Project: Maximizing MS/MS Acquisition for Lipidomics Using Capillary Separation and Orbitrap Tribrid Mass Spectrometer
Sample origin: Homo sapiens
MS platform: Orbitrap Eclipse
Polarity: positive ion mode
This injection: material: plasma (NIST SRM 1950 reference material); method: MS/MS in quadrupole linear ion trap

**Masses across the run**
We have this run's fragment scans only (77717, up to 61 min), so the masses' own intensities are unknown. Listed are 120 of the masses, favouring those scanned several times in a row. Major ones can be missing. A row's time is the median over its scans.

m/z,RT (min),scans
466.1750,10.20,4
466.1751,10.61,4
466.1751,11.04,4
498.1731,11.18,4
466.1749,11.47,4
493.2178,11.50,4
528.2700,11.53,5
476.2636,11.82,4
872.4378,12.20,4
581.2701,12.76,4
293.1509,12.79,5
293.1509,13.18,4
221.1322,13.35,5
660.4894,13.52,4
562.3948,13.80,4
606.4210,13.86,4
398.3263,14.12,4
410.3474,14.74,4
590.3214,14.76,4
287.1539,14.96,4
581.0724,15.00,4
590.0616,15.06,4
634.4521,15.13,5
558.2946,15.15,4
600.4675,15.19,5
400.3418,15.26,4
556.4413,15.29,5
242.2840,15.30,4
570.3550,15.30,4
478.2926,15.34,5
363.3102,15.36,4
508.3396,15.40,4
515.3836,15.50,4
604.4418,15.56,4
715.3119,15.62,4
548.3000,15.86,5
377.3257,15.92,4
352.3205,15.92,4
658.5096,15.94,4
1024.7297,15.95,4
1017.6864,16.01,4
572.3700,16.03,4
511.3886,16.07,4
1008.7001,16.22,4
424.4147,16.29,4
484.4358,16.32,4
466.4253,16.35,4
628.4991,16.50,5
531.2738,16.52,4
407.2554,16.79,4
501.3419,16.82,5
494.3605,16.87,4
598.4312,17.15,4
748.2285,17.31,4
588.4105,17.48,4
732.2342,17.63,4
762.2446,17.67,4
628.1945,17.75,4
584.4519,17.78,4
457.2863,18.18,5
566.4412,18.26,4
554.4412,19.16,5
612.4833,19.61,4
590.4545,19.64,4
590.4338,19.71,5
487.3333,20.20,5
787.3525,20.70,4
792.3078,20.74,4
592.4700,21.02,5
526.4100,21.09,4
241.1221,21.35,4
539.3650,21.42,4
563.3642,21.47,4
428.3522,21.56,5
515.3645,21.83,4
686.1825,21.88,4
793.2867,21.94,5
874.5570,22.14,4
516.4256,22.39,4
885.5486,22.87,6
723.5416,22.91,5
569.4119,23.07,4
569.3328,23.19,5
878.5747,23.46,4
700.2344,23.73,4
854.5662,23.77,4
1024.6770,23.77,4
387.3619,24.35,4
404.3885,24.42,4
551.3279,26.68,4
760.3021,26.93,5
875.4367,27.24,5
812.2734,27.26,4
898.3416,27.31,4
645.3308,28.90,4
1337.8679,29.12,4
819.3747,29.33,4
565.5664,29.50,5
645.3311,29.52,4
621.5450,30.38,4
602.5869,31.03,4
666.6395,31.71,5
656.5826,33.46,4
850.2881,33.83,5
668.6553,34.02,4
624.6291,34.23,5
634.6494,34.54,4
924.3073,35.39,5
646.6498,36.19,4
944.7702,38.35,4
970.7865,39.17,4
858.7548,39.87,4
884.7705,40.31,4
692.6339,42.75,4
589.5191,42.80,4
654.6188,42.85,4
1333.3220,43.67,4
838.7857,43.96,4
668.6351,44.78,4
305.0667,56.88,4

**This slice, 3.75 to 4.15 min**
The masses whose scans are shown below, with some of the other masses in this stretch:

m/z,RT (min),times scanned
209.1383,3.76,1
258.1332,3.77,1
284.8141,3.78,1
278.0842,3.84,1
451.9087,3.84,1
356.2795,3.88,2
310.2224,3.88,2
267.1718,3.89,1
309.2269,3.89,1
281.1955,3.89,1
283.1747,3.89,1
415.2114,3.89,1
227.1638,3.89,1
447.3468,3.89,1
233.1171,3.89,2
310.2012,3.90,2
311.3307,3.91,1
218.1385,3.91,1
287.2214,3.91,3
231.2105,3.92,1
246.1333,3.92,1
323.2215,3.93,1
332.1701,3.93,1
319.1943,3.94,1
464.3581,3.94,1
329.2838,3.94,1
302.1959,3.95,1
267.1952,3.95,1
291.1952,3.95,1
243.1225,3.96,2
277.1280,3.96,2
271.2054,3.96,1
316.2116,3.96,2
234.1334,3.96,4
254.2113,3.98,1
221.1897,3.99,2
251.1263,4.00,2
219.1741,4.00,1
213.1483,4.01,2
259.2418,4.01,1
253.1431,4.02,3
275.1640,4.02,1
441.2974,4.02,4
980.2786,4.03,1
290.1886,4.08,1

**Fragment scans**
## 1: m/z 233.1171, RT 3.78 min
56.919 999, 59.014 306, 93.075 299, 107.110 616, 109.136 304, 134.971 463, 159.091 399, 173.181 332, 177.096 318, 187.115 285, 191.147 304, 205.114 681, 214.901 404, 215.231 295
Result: Tentative composition C14H17O3+. This ion alone may not settle the call. Much of the strong signal is not assigned to this ion.

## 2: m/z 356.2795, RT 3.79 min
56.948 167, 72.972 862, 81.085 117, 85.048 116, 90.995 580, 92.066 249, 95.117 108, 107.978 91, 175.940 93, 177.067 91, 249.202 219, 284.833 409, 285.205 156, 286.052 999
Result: Tentative composition C20H38NO4+. Much of the strong signal is not assigned to this ion.

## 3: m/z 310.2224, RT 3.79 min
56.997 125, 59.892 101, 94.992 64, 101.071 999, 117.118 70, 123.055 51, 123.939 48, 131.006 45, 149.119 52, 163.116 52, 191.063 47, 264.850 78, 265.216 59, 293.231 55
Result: Unknown.

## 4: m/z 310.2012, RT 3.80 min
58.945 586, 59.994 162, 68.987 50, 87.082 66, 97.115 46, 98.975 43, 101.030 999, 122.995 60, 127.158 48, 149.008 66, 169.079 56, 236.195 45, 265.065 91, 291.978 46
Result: Tentative composition C17H28NO4+. Much of the strong signal is not assigned to this ion.

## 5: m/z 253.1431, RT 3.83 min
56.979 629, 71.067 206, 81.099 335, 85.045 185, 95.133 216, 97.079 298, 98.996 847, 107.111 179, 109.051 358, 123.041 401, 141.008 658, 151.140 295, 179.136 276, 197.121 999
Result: No confident match or formula.

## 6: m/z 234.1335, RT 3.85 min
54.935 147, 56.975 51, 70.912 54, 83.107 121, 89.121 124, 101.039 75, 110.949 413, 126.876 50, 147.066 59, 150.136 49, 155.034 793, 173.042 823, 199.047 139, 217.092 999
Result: Tentative composition C10H20NO5+. Much of the strong signal is not assigned to this ion.

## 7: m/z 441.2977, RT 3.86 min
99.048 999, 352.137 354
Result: Tentative composition C26H42NaO4+. Much of the strong signal is not assigned to this ion.

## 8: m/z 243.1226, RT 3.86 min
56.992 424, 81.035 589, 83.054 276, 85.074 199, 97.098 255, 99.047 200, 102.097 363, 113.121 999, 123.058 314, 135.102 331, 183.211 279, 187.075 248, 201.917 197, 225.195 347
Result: Tentative composition C12H19O5+. This ion alone may not settle the call. Much of the strong signal is not assigned to this ion.

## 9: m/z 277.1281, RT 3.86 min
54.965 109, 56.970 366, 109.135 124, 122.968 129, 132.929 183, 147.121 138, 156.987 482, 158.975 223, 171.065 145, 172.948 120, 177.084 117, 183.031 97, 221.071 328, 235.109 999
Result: No annotation.

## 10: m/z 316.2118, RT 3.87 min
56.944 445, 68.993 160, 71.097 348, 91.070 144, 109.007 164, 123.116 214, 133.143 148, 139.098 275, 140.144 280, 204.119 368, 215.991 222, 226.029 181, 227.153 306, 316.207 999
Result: Unknown.

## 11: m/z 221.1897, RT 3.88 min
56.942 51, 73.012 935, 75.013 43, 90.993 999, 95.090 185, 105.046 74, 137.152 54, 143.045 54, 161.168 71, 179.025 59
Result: Tentative composition C15H25O+. A better scan would help confirm this. Much of the strong signal is not assigned to this ion.

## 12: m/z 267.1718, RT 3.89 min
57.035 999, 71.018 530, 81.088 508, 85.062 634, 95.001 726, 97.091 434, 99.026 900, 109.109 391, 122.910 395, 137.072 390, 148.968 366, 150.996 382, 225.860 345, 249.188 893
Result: Not annotated.

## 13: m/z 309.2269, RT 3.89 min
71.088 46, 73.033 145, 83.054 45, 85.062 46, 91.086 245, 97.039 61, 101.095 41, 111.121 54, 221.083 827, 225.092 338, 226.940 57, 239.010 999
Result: No confident match or formula.

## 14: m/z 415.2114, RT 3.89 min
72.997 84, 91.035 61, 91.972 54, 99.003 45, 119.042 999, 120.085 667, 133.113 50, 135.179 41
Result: Tentative composition C24H31O6+. A better scan would help confirm this. Much of the strong signal is not assigned to this ion.

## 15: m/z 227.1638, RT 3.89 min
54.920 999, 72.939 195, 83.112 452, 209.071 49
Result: The ion is C13H23O3+. A better scan would help confirm this. Much of the strong signal is not assigned to this ion.

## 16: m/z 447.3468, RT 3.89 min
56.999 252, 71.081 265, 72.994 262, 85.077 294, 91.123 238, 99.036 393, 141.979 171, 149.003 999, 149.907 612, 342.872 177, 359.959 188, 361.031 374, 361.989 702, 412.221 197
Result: Tentative composition C28H47O4+. Much of the strong signal is not assigned to this ion.

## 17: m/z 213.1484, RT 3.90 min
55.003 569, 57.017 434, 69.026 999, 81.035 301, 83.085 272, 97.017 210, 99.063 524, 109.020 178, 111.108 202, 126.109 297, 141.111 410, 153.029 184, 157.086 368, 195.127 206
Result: Neutral losses: C4H8 to 157.086.

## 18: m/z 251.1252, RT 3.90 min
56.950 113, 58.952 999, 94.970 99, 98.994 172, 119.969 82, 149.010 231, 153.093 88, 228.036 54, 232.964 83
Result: Tentative composition C12H20NaO4+. This ion alone may not settle the call. Much of the strong signal is not assigned to this ion.

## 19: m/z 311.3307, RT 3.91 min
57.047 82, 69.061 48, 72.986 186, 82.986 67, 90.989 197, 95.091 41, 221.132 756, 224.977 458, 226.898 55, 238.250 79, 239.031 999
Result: Likely siloxane background ion. A better scan would help confirm this.

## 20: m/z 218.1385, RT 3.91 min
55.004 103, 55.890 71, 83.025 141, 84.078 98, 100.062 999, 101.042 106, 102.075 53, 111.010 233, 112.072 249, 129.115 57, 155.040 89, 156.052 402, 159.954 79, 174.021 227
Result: Tentative composition C10H20NO4+. Much of the strong signal is not assigned to this ion.

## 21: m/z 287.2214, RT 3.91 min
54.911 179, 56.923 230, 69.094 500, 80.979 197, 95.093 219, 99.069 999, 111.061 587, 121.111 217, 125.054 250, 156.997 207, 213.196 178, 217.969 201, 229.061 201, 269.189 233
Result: Tentative composition C16H31O4+. A better scan would help confirm this. Much of the strong signal is not assigned to this ion.

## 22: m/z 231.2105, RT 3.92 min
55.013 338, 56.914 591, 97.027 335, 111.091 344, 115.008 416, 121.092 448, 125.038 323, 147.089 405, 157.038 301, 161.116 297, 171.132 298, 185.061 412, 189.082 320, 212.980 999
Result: No annotation.

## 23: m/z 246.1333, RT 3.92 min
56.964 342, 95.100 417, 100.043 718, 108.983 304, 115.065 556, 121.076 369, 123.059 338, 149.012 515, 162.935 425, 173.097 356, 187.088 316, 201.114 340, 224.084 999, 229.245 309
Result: Unassigned.

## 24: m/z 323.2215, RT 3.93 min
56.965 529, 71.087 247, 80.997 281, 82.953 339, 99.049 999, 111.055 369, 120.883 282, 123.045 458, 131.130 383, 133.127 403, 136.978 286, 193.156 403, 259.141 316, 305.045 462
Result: Tentative composition C19H31O4+. Much of the strong signal is not assigned to this ion.

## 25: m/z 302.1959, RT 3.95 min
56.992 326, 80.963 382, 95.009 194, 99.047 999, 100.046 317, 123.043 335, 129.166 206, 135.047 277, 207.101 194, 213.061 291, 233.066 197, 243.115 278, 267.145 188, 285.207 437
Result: Tentative composition C15H28NO5+. Much of the strong signal is not assigned to this ion.

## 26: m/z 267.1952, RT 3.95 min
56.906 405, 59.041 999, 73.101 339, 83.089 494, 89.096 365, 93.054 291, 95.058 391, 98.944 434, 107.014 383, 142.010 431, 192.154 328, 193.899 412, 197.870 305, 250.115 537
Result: No annotation.

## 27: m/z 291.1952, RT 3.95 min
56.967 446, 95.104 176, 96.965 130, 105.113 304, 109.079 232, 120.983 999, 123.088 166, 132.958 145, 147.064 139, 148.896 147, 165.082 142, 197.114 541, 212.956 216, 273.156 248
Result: Tentative composition C18H27O3+. A better scan would help confirm this. Much of the strong signal is not assigned to this ion.

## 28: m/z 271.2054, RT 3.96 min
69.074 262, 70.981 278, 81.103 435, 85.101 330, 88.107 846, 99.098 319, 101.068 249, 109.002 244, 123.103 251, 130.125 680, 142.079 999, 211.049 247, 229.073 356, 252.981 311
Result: Unknown.

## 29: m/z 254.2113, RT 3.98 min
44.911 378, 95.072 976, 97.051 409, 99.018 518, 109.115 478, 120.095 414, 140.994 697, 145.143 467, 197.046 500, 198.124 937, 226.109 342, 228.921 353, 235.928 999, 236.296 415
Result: Tentative composition C15H28NO2+.

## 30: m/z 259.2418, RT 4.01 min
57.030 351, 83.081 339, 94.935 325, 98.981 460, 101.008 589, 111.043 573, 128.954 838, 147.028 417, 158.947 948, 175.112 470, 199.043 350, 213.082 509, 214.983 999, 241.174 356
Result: No annotation.

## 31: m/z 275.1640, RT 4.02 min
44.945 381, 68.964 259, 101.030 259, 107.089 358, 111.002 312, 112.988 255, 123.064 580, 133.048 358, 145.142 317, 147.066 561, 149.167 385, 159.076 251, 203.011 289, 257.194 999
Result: Unassigned.

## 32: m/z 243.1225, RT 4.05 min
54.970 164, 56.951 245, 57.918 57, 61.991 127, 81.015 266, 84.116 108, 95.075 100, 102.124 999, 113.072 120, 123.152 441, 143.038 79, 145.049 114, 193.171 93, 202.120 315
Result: Tentative composition C12H19O5+. This ion alone may not settle the call. Much of the strong signal is not assigned to this ion.

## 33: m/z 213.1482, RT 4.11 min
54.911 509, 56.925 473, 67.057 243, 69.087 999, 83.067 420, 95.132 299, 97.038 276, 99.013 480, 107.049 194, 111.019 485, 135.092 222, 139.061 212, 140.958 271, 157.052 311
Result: Not annotated.

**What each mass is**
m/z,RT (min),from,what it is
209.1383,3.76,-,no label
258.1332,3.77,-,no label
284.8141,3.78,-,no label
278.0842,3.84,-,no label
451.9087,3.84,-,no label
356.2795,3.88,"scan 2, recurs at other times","tentatively C20H38NO4+ (the spectrum may be mixed) (perhaps background, or a peak's tail)"
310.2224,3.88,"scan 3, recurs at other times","no label (perhaps background, or a peak's tail)"
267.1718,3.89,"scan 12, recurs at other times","no label (perhaps background, or a peak's tail)"
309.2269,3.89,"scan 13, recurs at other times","no label (perhaps background, or a peak's tail)"
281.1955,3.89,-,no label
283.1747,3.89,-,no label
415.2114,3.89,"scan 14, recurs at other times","tentatively C24H31O6+ (the spectrum may be mixed) (perhaps background, or a peak's tail)"
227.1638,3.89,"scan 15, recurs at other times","probably C13H23O3+ (the spectrum may be mixed) (perhaps background, or a peak's tail)"
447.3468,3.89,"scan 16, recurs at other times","tentatively C28H47O4+ (the spectrum may be mixed) (perhaps background, or a peak's tail)"
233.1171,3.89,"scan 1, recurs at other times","tentatively C14H17O3+ (the spectrum may be mixed) (perhaps background, or a peak's tail)"
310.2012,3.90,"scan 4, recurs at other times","tentatively C17H28NO4+ (the spectrum may be mixed) (perhaps background, or a peak's tail)"
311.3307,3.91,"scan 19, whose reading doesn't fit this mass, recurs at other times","no label (perhaps background, or a peak's tail)"
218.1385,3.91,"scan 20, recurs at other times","tentatively C10H20NO4+ (the spectrum may be mixed) (perhaps background, or a peak's tail)"
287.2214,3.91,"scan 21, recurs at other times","tentatively C16H31O4+ (the spectrum may be mixed) (perhaps background, or a peak's tail)"
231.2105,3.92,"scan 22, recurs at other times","no label (perhaps background, or a peak's tail)"
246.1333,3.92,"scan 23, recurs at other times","no label (perhaps background, or a peak's tail)"
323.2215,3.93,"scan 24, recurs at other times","tentatively C19H31O4+ (the spectrum may be mixed) (perhaps background, or a peak's tail)"
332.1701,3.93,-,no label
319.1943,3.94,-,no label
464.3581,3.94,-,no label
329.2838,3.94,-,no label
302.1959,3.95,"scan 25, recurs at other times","tentatively C15H28NO5+ (the spectrum may be mixed) (perhaps background, or a peak's tail)"
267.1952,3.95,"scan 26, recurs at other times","no label (perhaps background, or a peak's tail)"
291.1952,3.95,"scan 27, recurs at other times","tentatively C18H27O3+ (the spectrum may be mixed) (perhaps background, or a peak's tail)"
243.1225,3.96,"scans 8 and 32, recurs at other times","tentatively C12H19O5+ (the spectrum may be mixed) (perhaps background, or a peak's tail)"
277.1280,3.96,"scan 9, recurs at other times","no label (perhaps background, or a peak's tail)"
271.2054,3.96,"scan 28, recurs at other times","no label (perhaps background, or a peak's tail)"
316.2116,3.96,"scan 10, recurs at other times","no label (perhaps background, or a peak's tail)"
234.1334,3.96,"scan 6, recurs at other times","tentatively C10H20NO5+ (the spectrum may be mixed) (perhaps background, or a peak's tail)"
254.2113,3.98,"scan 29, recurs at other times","tentatively C15H28NO2+ (perhaps background, or a peak's tail)"
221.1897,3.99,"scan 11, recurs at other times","tentatively C15H25O+ (the spectrum may be mixed) (perhaps background, or a peak's tail)"
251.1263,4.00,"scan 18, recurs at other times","tentatively C12H20NaO4+ (the spectrum may be mixed) (perhaps background, or a peak's tail)"
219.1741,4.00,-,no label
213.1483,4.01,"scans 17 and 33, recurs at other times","no label (perhaps background, or a peak's tail)"
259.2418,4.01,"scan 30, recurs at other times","no label (perhaps background, or a peak's tail)"
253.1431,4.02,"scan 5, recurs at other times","no label (perhaps background, or a peak's tail)"
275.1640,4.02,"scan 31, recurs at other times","no label (perhaps background, or a peak's tail)"
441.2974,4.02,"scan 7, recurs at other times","tentatively C26H42NaO4+ (the spectrum may be mixed) (perhaps background, or a peak's tail)"
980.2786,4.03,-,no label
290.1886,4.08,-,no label